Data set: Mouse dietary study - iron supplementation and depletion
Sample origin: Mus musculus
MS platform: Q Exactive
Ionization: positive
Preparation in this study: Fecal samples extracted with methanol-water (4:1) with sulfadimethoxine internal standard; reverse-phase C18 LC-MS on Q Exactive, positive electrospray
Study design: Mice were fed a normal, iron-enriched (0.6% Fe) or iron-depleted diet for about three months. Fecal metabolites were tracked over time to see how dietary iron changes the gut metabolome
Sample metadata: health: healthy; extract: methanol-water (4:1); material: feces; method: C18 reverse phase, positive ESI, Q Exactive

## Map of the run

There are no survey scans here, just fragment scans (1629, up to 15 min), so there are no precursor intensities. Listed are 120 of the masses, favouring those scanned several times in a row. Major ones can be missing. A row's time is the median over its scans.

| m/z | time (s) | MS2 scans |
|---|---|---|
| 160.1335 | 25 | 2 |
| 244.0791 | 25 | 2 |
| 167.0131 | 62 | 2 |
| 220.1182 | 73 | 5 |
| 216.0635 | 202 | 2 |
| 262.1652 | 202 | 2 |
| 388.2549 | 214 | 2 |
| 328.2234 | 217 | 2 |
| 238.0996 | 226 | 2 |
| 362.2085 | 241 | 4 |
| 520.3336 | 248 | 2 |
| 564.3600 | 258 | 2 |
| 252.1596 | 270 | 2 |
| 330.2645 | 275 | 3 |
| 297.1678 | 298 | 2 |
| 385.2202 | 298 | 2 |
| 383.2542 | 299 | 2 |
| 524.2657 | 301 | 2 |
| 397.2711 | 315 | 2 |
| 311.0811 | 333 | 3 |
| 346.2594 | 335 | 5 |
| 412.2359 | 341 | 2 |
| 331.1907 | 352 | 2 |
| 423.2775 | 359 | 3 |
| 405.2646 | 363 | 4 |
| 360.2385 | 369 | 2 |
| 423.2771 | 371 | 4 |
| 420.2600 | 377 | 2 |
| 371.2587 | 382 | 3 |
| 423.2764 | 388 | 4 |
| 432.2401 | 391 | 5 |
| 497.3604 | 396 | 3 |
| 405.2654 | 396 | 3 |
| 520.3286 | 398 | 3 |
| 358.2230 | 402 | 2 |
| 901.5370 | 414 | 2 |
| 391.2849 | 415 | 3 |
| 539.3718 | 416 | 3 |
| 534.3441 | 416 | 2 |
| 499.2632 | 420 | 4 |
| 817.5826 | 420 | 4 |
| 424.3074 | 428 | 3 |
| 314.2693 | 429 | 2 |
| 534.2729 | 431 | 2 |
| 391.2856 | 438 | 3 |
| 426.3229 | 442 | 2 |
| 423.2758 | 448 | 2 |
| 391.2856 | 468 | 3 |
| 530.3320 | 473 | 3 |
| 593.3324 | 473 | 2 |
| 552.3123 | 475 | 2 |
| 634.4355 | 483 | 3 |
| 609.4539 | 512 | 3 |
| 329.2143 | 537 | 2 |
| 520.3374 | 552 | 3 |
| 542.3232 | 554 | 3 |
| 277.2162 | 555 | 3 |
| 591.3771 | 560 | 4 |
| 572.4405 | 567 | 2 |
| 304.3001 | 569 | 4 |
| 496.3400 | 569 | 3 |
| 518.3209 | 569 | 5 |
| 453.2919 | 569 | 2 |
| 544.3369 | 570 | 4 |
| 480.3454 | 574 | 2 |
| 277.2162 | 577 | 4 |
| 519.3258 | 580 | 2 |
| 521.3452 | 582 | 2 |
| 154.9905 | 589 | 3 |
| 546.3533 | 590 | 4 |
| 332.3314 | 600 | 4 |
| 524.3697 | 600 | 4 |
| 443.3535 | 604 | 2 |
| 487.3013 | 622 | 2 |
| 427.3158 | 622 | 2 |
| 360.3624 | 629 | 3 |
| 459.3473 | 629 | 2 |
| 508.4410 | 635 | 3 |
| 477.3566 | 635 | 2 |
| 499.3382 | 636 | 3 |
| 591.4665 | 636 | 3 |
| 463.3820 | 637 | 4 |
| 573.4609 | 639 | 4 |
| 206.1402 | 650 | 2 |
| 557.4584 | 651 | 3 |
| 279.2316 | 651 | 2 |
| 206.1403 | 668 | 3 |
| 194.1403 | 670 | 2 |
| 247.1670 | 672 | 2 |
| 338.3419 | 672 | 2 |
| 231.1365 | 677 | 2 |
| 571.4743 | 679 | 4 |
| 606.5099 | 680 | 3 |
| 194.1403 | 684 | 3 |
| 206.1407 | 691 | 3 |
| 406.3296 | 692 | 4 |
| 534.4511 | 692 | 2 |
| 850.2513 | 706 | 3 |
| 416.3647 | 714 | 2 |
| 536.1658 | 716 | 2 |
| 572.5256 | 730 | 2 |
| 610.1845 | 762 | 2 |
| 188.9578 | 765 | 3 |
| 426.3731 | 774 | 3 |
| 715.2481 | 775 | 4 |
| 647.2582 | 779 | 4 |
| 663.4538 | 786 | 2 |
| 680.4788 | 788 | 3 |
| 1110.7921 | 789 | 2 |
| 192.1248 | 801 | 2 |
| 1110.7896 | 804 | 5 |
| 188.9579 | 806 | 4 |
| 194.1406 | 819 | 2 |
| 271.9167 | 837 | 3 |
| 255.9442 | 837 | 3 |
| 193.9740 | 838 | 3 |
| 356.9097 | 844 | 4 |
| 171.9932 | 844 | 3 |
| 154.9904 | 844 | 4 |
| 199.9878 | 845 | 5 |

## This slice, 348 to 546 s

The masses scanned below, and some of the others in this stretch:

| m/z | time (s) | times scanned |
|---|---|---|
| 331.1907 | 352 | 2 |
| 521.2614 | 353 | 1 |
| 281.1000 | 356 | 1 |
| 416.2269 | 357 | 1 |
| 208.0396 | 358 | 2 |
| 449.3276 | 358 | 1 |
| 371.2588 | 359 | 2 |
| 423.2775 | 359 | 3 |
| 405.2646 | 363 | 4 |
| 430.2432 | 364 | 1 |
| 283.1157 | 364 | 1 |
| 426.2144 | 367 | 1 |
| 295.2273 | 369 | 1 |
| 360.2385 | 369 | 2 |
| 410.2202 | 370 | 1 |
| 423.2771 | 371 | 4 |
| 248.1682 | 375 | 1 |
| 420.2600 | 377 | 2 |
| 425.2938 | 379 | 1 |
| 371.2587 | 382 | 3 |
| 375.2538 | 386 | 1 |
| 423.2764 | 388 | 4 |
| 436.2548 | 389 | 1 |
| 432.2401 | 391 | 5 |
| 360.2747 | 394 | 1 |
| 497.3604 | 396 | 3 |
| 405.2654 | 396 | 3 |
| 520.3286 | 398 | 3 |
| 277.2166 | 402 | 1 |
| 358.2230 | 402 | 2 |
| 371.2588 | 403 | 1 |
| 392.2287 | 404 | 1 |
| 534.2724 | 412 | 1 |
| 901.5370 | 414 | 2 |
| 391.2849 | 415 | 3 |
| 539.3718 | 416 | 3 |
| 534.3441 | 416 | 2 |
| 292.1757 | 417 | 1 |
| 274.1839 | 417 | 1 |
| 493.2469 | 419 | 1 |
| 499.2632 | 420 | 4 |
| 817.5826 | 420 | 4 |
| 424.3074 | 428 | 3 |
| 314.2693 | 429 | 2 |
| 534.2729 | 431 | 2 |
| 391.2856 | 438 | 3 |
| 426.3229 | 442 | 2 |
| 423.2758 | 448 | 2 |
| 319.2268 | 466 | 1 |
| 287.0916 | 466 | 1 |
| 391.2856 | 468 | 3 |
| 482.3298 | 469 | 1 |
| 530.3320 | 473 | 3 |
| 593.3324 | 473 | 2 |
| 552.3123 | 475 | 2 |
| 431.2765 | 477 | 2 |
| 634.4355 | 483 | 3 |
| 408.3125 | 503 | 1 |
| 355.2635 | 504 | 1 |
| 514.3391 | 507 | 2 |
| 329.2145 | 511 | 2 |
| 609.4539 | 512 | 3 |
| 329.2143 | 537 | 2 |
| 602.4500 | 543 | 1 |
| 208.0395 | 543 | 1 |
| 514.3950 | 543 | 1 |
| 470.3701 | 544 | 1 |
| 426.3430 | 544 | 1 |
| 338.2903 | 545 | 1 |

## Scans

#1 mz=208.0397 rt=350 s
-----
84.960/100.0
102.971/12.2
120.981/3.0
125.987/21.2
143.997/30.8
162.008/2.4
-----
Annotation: Reads as calcium adduct ion (CaC7H10N3O2+).

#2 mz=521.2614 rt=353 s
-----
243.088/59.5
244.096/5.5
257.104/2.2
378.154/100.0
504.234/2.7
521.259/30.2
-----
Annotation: Ranked ion formulas (unconfirmed): C25H37N4O8+, score 0.39.

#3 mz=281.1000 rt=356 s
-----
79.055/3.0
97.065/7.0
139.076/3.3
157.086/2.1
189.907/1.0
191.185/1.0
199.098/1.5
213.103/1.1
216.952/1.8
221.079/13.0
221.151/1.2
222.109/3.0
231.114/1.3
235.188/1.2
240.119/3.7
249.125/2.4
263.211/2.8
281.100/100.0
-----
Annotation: Ion C12H18NaO6+, likely [M+Na]+ of C12H18O6; structure open. Class: Carboxylic acids and derivatives.
Fragment ions: m/z 79.055 C6H7+; m/z 97.065 C6H9O+; m/z 139.076 C8H11O2+; m/z 157.086 C8H13O3+; m/z 199.098 C10H15O4+ (C2H3NaO2 lost); m/z 221.079 C10H14NaO4+ (C2H4O2 lost); m/z 281.100 precursor
Chance of each structure for C12H18O6 [M+Na]+: (2,3-diacetyloxycyclohexyl) acetate, CC(=O)OC1CCCC(OC(C)=O)C1OC(C)=O: 0.17; [(2R,3S)-2,3-diacetyloxyhex-5-enyl] acetate, C=CCC(OC(C)=O)C(COC(C)=O)OC(C)=O: 0.09; (3,4-diacetyloxycyclohexyl) acetate, CC(=O)OC1CCC(OC(C)=O)C(OC(C)=O)C1: 0.08; 2,3-bis(acetyloxymethyl)but-3-enyl acetate, C=C(COC(C)=O)C(COC(C)=O)COC(C)=O: 0.03; something else: 0.63

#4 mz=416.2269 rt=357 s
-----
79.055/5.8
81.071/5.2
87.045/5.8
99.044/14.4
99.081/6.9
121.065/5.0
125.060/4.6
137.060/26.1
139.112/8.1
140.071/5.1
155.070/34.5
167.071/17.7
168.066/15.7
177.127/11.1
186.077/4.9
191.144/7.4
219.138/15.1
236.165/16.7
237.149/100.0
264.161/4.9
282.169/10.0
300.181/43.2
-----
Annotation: Best ion formula, uncertain: C20H34NO8+.
Fragment ions: m/z 79.055 C6H7+; m/z 81.071 C6H9+; m/z 87.045 C4H7O2+; m/z 99.044 C5H7O2+; m/z 99.081 C6H11O+; m/z 121.065 C8H9O+; m/z 125.060 C7H9O2+; m/z 137.060 C8H9O2+; m/z 139.112 C9H15O+; m/z 140.071 C7H10NO2+; m/z 155.070 C8H11O3+; m/z 167.071 C9H11O3+; m/z 168.066 C8H10NO3+; m/z 177.127 C12H17O+; m/z 186.077 C8H12NO4+; m/z 191.144 C13H19O+; m/z 219.138 C14H19O2+; m/z 236.165 C14H22NO2+; m/z 237.149 C14H21O3+; m/z 264.161 C15H22NO3+; m/z 300.181 C15H26NO5+

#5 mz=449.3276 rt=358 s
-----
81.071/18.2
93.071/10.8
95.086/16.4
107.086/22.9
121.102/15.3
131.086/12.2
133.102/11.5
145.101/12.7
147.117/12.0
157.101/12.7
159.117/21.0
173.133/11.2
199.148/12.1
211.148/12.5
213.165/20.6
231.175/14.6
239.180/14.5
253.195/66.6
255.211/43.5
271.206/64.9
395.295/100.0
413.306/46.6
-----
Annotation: Composition C27H45O5+; not identified further.
Fragment ions: m/z 81.071 C6H9+; m/z 93.071 C7H9+; m/z 95.086 C7H11+; m/z 107.086 C8H11+; m/z 121.102 C9H13+; m/z 131.086 C10H11+; m/z 133.102 C10H13+; m/z 145.101 C11H13+; m/z 147.117 C11H15+; m/z 157.101 C12H13+; m/z 159.117 C12H15+; m/z 173.133 C13H17+; m/z 199.148 C15H19+; m/z 211.148 C16H19+; m/z 213.165 C16H21+; m/z 231.175 C16H23O+; m/z 239.180 C18H23+; m/z 255.211 C19H27+; m/z 271.206 C19H27O+; m/z 395.295 C27H39O2+ (3 H2O lost); m/z 413.306 C27H41O3+ (2 H2O lost)
Chance of each structure: CC(CCC(O)C(C)C1C(O)CC2C3C(O)CC4CC(O)CCC4(C)C3CCC21C)C(=O)O as [M+H-H2O]+: 0.17; CC(CCC(O)C(C)C1CCC2C3C(O)CC4CC(O)CCC4(C)C3CC(O)C12C)C(=O)O as [M+H-H2O]+: 0.09; CC1CCC(C(C)C2CCC3C4C(O)CC5CC(O)CCC5(C)C4CC(O)C23C)OC1=O as [M+H]+: 0.03; CC(CCC(O)C(C)C(=O)O)C1C(O)CC2C3C(O)CC4CC(O)CCC4(C)C3CCC21C as [M+H-H2O]+: 0.03; something else: 0.68

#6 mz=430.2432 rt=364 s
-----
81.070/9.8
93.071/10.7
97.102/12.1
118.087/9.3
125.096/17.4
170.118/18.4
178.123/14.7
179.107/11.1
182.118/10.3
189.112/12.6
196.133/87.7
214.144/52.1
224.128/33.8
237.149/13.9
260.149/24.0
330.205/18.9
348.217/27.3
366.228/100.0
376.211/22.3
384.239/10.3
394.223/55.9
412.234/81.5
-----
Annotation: Ion C21H36NO8+, likely [M+H]+ of C21H35NO8; structure open.
Fragment ions: m/z 81.070 C6H9+; m/z 93.071 C7H9+; m/z 97.102 C7H13+; m/z 118.087 C5H12NO2+; m/z 125.096 C8H13O+; m/z 170.118 C9H16NO2+; m/z 178.123 C11H16NO+; m/z 179.107 C11H15O2+; m/z 182.118 C10H16NO2+; m/z 189.112 C9H17O4+; m/z 196.133 C11H18NO2+; m/z 214.144 C11H20NO3+; m/z 224.128 C12H18NO3+; m/z 237.149 C14H21O3+; m/z 366.228 C20H32NO5+ (CH2O2 + H2O lost); m/z 384.239 C20H34NO6+ (CH2O2 lost); m/z 394.223 C21H32NO6+ (2 H2O lost); m/z 412.234 C21H34NO7+ (H2O lost)

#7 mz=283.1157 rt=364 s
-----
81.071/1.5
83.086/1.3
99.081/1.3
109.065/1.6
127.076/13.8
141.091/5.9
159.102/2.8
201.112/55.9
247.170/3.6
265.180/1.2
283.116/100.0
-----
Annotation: Best ion formula, uncertain: C12H20NaO6+.
Fragment ions: m/z 127.076 C7H11O2+; m/z 141.091 C8H13O2+; m/z 159.102 C8H15O3+; m/z 201.112 C10H17O4+ (C2H3NaO2 lost); m/z 283.116 precursor
Chance of each structure for C12H20O6 [M+Na]+: COC1(C)CC(OC(C)=O)OC(C)C1OC(C)=O: 0.10; 2,2-bis(acetyloxymethyl)butyl acetate, CCC(COC(C)=O)(COC(C)=O)COC(C)=O: 0.07; something else: 0.83

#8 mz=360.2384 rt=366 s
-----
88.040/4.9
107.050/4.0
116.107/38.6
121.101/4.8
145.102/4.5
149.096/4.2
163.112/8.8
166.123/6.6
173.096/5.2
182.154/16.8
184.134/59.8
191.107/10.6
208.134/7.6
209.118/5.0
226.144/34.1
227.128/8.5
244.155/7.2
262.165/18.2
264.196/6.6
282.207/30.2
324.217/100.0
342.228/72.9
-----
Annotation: Ion C18H34NO6+, likely [M+H]+ of C18H33NO6; structure open. This scan alone may not settle the call.
Fragment ions: m/z 88.040 C3H6NO2+; m/z 107.050 C7H7O+; m/z 116.107 C6H14NO+; m/z 121.101 C9H13+; m/z 145.102 C11H13+; m/z 149.096 C10H13O+; m/z 163.112 C11H15O+; m/z 166.123 C10H16NO+; m/z 173.096 C12H13O+; m/z 182.154 C11H20NO+; m/z 184.134 C10H18NO2+; m/z 191.107 C12H15O2+; m/z 226.144 C12H20NO3+; m/z 227.128 C12H19O4+; m/z 244.155 C12H22NO4+; m/z 262.165 C12H24NO5+ (C6H10O lost); m/z 264.196 C16H26NO2+; m/z 282.207 C16H28NO3+ (C2H6O3 lost); m/z 324.217 C18H30NO4+ (2 H2O lost); m/z 342.228 C18H32NO5+ (H2O lost)

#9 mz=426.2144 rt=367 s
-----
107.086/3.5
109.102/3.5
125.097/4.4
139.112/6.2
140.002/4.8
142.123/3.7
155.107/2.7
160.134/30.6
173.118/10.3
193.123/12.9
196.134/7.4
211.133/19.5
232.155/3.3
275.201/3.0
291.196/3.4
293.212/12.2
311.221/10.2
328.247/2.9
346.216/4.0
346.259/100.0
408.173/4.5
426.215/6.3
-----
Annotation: Neutral losses: SO3 to 346.259. Fragments with one fitting formula: 173.118 C9H17O3+, 160.134 C8H18NO2+, 139.112 C9H15O+.

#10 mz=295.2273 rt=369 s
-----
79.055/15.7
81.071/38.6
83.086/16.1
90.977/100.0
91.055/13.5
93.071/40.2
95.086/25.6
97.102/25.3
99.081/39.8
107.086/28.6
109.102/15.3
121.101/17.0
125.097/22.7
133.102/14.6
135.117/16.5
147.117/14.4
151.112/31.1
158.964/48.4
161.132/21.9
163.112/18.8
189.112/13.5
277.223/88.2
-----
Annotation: Ion C18H31O3+, likely [M+H]+ of C18H30O3; structure open.
Fragment ions: m/z 79.055 C6H7+; m/z 81.071 C6H9+; m/z 83.086 C6H11+; m/z 91.055 C7H7+; m/z 93.071 C7H9+; m/z 95.086 C7H11+; m/z 97.102 C7H13+; m/z 99.081 C6H11O+; m/z 107.086 C8H11+; m/z 109.102 C8H13+; m/z 121.101 C9H13+; m/z 125.097 C8H13O+; m/z 133.102 C10H13+; m/z 135.117 C10H15+; m/z 147.117 C11H15+; m/z 151.112 C10H15O+; m/z 161.132 C12H17+; m/z 163.112 C11H15O+

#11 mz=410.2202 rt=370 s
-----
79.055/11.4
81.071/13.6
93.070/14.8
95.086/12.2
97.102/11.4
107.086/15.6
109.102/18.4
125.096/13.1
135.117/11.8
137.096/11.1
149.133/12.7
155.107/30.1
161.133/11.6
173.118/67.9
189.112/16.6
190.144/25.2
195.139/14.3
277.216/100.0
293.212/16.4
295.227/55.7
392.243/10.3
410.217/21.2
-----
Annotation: Best ion formula, uncertain: C18H36NO7S+. This scan alone may not settle the call.
Fragment ions: m/z 79.055 C6H7+; m/z 81.071 C6H9+; m/z 93.070 C7H9+; m/z 95.086 C7H11+; m/z 97.102 C7H13+; m/z 107.086 C8H11+; m/z 109.102 C8H13+; m/z 125.096 C8H13O+; m/z 135.117 C10H15+; m/z 137.096 C9H13O+; m/z 149.133 C11H17+; m/z 155.107 C9H15O2+; m/z 161.133 C12H17+; m/z 173.118 C9H17O3+; m/z 189.112 C9H17O4+; m/z 190.144 C9H20NO3+; m/z 195.139 C12H19O2+; m/z 410.217 precursor

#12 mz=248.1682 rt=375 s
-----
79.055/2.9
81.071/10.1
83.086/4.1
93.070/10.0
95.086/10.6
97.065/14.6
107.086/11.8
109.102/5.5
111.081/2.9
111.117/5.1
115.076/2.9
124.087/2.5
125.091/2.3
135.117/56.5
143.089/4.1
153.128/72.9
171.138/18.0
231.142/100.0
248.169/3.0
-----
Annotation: Best ion formula, uncertain: C12H26NO2S+.
Fragment ions: m/z 81.071 C6H9+; m/z 83.086 C6H11+; m/z 93.070 C7H9+; m/z 95.086 C7H11+; m/z 97.065 C6H9O+; m/z 107.086 C8H11+; m/z 109.102 C8H13+; m/z 111.117 C8H15+; m/z 135.117 C10H15+; m/z 143.089 C8H15S+; m/z 153.128 C10H17O+; m/z 171.138 C10H19O2+ (C2H7NS lost); m/z 231.142 C12H23O2S+ (NH3 lost); m/z 248.169 precursor

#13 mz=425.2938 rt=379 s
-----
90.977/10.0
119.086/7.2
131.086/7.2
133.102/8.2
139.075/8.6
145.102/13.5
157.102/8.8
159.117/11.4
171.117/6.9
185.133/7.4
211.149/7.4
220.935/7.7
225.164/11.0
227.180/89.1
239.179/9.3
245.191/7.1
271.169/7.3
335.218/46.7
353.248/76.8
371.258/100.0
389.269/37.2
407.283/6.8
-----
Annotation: Fragments with one fitting formula: 171.117 C13H15+, 159.117 C12H15+, 157.102 C12H13+, 145.102 C11H13+, 133.102 C10H13+, 131.086 C10H11+, 119.086 C9H11+.

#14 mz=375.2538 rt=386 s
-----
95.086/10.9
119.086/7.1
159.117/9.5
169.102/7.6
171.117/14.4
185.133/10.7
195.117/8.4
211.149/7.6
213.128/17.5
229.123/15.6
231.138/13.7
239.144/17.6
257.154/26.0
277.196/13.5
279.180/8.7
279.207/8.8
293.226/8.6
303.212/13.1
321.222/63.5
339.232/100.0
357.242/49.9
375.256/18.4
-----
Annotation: Composition C23H35O4+; not identified further. Class: Steroids and steroid derivatives.
Fragment ions: m/z 95.086 C7H11+; m/z 119.086 C9H11+; m/z 159.117 C12H15+; m/z 169.102 C13H13+; m/z 171.117 C13H15+; m/z 185.133 C14H17+; m/z 195.117 C15H15+; m/z 211.149 C16H19+; m/z 213.128 C15H17O+; m/z 229.123 C15H17O2+; m/z 231.138 C15H19O2+; m/z 257.154 C17H21O2+; m/z 277.196 C21H25+; m/z 293.226 C22H29+; m/z 303.212 C23H27+; m/z 321.222 C23H29O+ (3 H2O lost); m/z 339.232 C23H31O2+ (2 H2O lost); m/z 375.256 precursor
Chance of each structure: CC(CC(=O)O)C1CCC2C3C(=O)CC4CC(O)CCC4(C)C3CC(O)C12C as [M+H-H2O]+: 0.40; CC12CCC(O)CC1CCC1C2CC(O)C2(C)C(C3=CC(=O)OC3)CCC12 as [M+H]+: 0.07; Digitoxigenin, CC12CCC(O)CC1CCC1C2CCC2(C)C(C3=CC(=O)OC3)CCC12O as [M+H]+: 0.04; CC12CCC(O)CC1CC(=O)C1C2CC(O)C2(C)C(CCCC(=O)O)CCC12 as [M+H-H2O]+: 0.03; something else: 0.46

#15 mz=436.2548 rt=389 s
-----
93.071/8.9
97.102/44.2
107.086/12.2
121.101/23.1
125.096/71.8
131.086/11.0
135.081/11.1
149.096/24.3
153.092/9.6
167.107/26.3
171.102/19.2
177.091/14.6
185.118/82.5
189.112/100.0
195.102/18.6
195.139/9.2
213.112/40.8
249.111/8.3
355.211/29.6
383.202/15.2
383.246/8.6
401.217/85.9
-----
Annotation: Ion C20H38NO9+, likely [M+NH4]+ of C20H34O9; structure open.
Fragment ions: m/z 93.071 C7H9+; m/z 97.102 C7H13+; m/z 107.086 C8H11+; m/z 121.101 C9H13+; m/z 125.096 C8H13O+; m/z 131.086 C10H11+; m/z 135.081 C9H11O+; m/z 149.096 C10H13O+; m/z 153.092 C9H13O2+; m/z 167.107 C10H15O2+; m/z 171.102 C9H15O3+; m/z 177.091 C11H13O2+; m/z 185.118 C10H17O3+; m/z 189.112 C9H17O4+; m/z 195.102 C11H15O3+; m/z 195.139 C12H19O2+; m/z 213.112 C11H17O4+; m/z 355.211 C19H31O6+; m/z 401.217 C20H33O8+ (H2O + NH3 lost)

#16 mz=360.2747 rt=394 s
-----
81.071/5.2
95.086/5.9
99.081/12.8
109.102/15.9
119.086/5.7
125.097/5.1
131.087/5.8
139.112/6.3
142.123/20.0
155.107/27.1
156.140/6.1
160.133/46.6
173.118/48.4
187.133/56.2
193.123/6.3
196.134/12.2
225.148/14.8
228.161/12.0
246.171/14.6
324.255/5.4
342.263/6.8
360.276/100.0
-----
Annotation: Ion C19H38NO5+, likely [M+H]+ of C19H37NO5; structure open.
Fragment ions: m/z 81.071 C6H9+; m/z 95.086 C7H11+; m/z 99.081 C6H11O+; m/z 109.102 C8H13+; m/z 119.086 C9H11+; m/z 125.097 C8H13O+; m/z 131.087 C10H11+; m/z 139.112 C9H15O+; m/z 142.123 C8H16NO+; m/z 155.107 C9H15O2+; m/z 160.133 C8H18NO2+; m/z 173.118 C9H17O3+; m/z 187.133 C10H19O3+; m/z 193.123 C12H17O2+; m/z 196.134 C11H18NO2+; m/z 228.161 C12H22NO3+; m/z 246.171 C12H24NO4+; m/z 324.255 C19H34NO3+ (2 H2O lost); m/z 360.276 precursor

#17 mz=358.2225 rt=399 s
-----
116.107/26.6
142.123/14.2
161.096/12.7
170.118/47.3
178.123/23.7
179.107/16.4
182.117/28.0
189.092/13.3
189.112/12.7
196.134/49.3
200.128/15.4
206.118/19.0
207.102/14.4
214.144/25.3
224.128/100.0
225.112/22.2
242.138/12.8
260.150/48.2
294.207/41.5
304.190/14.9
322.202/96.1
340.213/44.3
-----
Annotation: Composition C18H32NO6+; not identified further.
Fragment ions: m/z 116.107 C6H14NO+; m/z 142.123 C8H16NO+; m/z 161.096 C11H13O+; m/z 170.118 C9H16NO2+; m/z 178.123 C11H16NO+; m/z 179.107 C11H15O2+; m/z 182.117 C10H16NO2+; m/z 189.092 C12H13O2+; m/z 189.112 C9H17O4+; m/z 196.134 C11H18NO2+; m/z 200.128 C10H18NO3+; m/z 214.144 C11H20NO3+; m/z 224.128 C12H18NO3+; m/z 225.112 C12H17O4+; m/z 260.150 C12H22NO5+ (C6H10O lost); m/z 294.207 C17H28NO3+ (CH2O2 + H2O lost); m/z 304.190 C18H26NO3+ (3 H2O lost); m/z 322.202 C18H28NO4+ (2 H2O lost); m/z 340.213 C18H30NO5+ (H2O lost)

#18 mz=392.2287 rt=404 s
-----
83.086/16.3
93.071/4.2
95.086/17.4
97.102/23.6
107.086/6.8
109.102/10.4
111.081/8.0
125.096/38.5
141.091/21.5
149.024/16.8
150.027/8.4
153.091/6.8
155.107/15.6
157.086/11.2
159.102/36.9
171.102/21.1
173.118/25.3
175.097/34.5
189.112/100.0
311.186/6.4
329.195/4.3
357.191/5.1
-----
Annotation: Ion C18H34NO8+, likely [M+NH4]+ of C18H30O8; structure open.
Fragment ions: m/z 83.086 C6H11+; m/z 93.071 C7H9+; m/z 95.086 C7H11+; m/z 97.102 C7H13+; m/z 107.086 C8H11+; m/z 109.102 C8H13+; m/z 111.081 C7H11O+; m/z 125.096 C8H13O+; m/z 141.091 C8H13O2+; m/z 149.024 C8H5O3+; m/z 153.091 C9H13O2+; m/z 155.107 C9H15O2+; m/z 157.086 C8H13O3+; m/z 159.102 C8H15O3+; m/z 171.102 C9H15O3+; m/z 173.118 C9H17O3+; m/z 175.097 C8H15O4+; m/z 189.112 C9H17O4+; m/z 311.186 C17H27O5+; m/z 357.191 C18H29O7+ (H2O + NH3 lost)
Chance of each structure for C18H30O8 [M+NH4]+: O=C(O)CCCCCCCC(=O)OCOC(=O)CCCCCCC(=O)O (in silico): 0.22; 9-(8-carboxyoctanoylperoxy)-9-oxononanoic acid, O=C(O)CCCCCCCC(=O)OOC(=O)CCCCCCCC(=O)O: 0.06; something else: 0.72

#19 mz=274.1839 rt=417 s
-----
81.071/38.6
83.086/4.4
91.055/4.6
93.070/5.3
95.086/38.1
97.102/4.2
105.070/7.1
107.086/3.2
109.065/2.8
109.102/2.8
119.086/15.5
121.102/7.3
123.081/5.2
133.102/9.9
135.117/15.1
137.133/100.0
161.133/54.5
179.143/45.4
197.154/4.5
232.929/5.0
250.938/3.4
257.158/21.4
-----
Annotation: Composition C14H28NO2S+; not identified further.
Fragment ions: m/z 81.071 C6H9+; m/z 83.086 C6H11+; m/z 91.055 C7H7+; m/z 93.070 C7H9+; m/z 95.086 C7H11+; m/z 97.102 C7H13+; m/z 105.070 C8H9+; m/z 119.086 C9H11+; m/z 121.102 C9H13+; m/z 123.081 C8H11O+; m/z 133.102 C10H13+; m/z 135.117 C10H15+; m/z 137.133 C10H17+; m/z 161.133 C12H17+; m/z 179.143 C12H19O+; m/z 197.154 C12H21O2+ (C2H7NS lost); m/z 257.158 C14H25O2S+ (NH3 lost)

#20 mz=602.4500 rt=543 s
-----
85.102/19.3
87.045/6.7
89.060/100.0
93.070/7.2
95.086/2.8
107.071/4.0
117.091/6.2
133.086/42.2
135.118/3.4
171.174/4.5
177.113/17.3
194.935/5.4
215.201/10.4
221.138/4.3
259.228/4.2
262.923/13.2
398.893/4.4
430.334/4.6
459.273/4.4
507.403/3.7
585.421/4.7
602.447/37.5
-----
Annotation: Tentatively CCCCCCCCCOCCOCCOCCOCCOCCOCCOCCOCCOCCOCCO (C29H60O11, [M+NH4]+).
Fragment ions: m/z 85.102 C6H13+; m/z 87.045 C4H7O2+; m/z 89.060 C4H9O2+; m/z 93.070 C7H9+; m/z 107.071 C4H11O3+; m/z 117.091 C6H13O2+; m/z 133.086 C6H13O3+; m/z 171.174 C11H23O+; m/z 177.113 C8H17O4+; m/z 215.201 C13H27O2+; m/z 221.138 C10H21O5+; m/z 259.228 C15H31O3+; m/z 585.421 C29H61O11+ (NH3 lost); m/z 602.447 precursor
Chance of each structure for C29H60O11 [M+NH4]+: CCCCCCCCCOCCOCCOCCOCCOCCOCCOCCOCCOCCOCCO: 0.57; something else: 0.43

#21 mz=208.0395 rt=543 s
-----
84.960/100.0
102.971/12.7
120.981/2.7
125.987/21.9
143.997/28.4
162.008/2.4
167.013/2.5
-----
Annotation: Reads as calcium adduct ion (CaC7H10N3O2+).

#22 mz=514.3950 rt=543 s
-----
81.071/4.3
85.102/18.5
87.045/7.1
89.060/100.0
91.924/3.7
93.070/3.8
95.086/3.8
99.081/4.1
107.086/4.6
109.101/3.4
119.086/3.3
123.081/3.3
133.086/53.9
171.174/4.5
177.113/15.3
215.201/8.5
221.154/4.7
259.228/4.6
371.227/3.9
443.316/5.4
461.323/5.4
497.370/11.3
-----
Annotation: Tentatively CCCCCCCCCOCCOCCOCCOCCOCCOCCOCCOCCO (C25H52O9, [M+NH4]+).
Fragment ions: m/z 81.071 C6H9+; m/z 85.102 C6H13+; m/z 87.045 C4H7O2+; m/z 89.060 C4H9O2+; m/z 99.081 C6H11O+; m/z 107.086 C8H11+; m/z 133.086 C6H13O3+; m/z 171.174 C11H23O+; m/z 177.113 C8H17O4+; m/z 215.201 C13H27O2+; m/z 221.154 C14H21O2+; m/z 259.228 C15H31O3+; m/z 497.370 C25H53O9+ (NH3 lost)
Chance of each structure for C25H52O9 [M+NH4]+: CCCCCCCCCOCCOCCOCCOCCOCCOCCOCCOCCO: 0.62; something else: 0.38

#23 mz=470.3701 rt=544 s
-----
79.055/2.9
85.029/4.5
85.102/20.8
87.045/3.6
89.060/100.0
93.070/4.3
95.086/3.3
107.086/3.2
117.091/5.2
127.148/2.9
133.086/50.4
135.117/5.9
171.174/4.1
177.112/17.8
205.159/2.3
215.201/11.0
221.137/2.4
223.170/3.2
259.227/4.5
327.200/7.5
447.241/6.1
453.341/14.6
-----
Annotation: Tentatively CCCCCCCCCOCCOCCOCCOCCOCCOCCOCCO (C23H48O8, [M+NH4]+). Class: Organooxygen compounds.
Fragment ions: m/z 85.029 C4H5O2+; m/z 85.102 C6H13+; m/z 89.060 C4H9O2+; m/z 93.070 C7H9+; m/z 117.091 C6H13O2+; m/z 133.086 C6H13O3+; m/z 135.117 C10H15+; m/z 171.174 C11H23O+; m/z 177.112 C8H17O4+; m/z 215.201 C13H27O2+
Chance of each structure for C23H48O8 [M+NH4]+: CCCCCCCCCOCCOCCOCCOCCOCCOCCOCCO: 0.61; something else: 0.39

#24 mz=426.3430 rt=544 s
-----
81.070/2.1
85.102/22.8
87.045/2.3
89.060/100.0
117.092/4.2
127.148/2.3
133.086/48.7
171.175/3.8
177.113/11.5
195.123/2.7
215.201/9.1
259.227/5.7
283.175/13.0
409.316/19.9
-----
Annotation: Tentatively CCCCCCCCCOCCOCCOCCOCCOCCOCCO (C21H44O7, [M+NH4]+).
Fragment ions: m/z 85.102 C6H13+; m/z 89.060 C4H9O2+; m/z 117.092 C6H13O2+; m/z 133.086 C6H13O3+; m/z 177.113 C8H17O4+; m/z 215.201 C13H27O2+; m/z 283.175 C12H27O7+; m/z 409.316 C21H45O7+ (NH3 lost)
Chance of each structure for C21H44O7 [M+NH4]+: CCCCCCCCCOCCOCCOCCOCCOCCOCCO: 0.66; something else: 0.34

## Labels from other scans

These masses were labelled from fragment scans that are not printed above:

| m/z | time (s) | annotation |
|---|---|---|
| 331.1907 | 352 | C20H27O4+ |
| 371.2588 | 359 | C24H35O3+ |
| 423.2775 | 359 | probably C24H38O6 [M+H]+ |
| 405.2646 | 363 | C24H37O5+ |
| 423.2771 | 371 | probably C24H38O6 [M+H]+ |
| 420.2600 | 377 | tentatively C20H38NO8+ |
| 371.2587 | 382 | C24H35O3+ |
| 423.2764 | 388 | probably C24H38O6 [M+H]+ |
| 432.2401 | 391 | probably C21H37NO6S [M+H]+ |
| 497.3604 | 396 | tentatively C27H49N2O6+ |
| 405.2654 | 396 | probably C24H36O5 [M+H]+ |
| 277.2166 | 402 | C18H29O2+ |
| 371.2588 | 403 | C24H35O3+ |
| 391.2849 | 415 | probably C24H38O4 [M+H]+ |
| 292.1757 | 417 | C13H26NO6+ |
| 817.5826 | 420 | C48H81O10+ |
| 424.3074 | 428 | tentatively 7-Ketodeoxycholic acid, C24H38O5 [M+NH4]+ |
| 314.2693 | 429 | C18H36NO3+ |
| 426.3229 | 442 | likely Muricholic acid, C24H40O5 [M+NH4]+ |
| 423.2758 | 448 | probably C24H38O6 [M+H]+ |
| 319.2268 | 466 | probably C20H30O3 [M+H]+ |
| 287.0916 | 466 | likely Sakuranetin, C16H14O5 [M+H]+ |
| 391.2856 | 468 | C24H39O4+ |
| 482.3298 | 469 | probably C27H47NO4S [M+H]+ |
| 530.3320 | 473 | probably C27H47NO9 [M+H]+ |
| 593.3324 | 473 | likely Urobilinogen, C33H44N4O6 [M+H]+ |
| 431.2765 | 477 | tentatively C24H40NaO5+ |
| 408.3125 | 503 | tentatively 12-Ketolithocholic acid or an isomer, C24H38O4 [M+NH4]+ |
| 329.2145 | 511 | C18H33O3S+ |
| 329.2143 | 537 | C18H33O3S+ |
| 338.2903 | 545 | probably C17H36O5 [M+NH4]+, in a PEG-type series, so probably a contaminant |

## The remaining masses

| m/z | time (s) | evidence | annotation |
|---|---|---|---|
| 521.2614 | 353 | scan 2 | no label |
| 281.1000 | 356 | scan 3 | probably C12H18O6 [M+Na]+ |
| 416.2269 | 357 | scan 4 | tentatively C20H34NO8+ |
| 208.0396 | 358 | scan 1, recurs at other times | probably a calcium adduct ion (perhaps background, or a peak's tail) |
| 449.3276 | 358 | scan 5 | C27H45O5+ |
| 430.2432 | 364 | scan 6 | probably C21H35NO8 [M+H]+ |
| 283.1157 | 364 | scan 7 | tentatively C12H20NaO6+ |
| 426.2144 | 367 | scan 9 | no label |
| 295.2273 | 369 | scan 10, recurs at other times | probably C18H30O3 [M+H]+ (perhaps background, or a peak's tail) |
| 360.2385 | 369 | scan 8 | probably C18H33NO6 [M+H]+ |
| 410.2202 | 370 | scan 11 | tentatively C18H36NO7S+ |
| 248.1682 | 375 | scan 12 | tentatively C12H26NO2S+ |
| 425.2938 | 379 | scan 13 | no label |
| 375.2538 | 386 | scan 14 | C23H35O4+ |
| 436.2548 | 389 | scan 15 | probably C20H34O9 [M+NH4]+ |
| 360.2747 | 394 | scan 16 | probably C19H37NO5 [M+H]+ |
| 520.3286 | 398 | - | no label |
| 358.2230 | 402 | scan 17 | C18H32NO6+ |
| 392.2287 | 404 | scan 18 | probably C18H30O8 [M+NH4]+ |
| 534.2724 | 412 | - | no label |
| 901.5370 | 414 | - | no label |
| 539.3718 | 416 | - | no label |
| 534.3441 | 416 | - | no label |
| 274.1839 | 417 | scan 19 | C14H28NO2S+ |
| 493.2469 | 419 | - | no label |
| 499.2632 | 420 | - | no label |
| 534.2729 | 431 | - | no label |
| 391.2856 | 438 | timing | probably [M+H-H2O]+ of the molecule that gives 426.3229 (likely Muricholic acid) |
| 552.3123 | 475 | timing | probably [M+Na]+ of the molecule that gives 530.3320 (C27H47NO9) |
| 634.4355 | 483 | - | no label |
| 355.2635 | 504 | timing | probably [M+H-2H2O]+ of the molecule that gives 408.3125 (tentatively 12-Ketolithocholic acid or an isomer) |
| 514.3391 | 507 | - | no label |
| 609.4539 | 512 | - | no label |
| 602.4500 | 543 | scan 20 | tentatively CCCCCCCCCOCCOCCOCCOCCOCCOCCOCCOCCOCCOCCO, C29H60O11 [M+NH4]+, usually a lab contaminant |
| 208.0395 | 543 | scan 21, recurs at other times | probably a calcium adduct ion (perhaps background, or a peak's tail) |
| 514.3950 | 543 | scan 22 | tentatively CCCCCCCCCOCCOCCOCCOCCOCCOCCOCCOCCO, C25H52O9 [M+NH4]+, usually a lab contaminant |
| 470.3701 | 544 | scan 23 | tentatively CCCCCCCCCOCCOCCOCCOCCOCCOCCOCCO, C23H48O8 [M+NH4]+, usually a lab contaminant |
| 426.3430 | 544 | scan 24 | tentatively CCCCCCCCCOCCOCCOCCOCCOCCOCCO, C21H44O7 [M+NH4]+, usually a lab contaminant |

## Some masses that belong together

- At 442 s, 2 masses probably come from one molecule, likely Muricholic acid (C24H40O5): 426.3229 [M+NH4]+ and 391.2856 [M+H-H2O]+.
- At 473 s, 2 masses probably come from one molecule, C27H47NO9: 530.3320 [M+H]+ and 552.3123 [M+Na]+.
- At 503 s, 2 masses probably come from one molecule, tentatively 12-Ketolithocholic acid or an isomer (C24H38O4): 408.3125 [M+NH4]+ and 355.2635 [M+H-2H2O]+.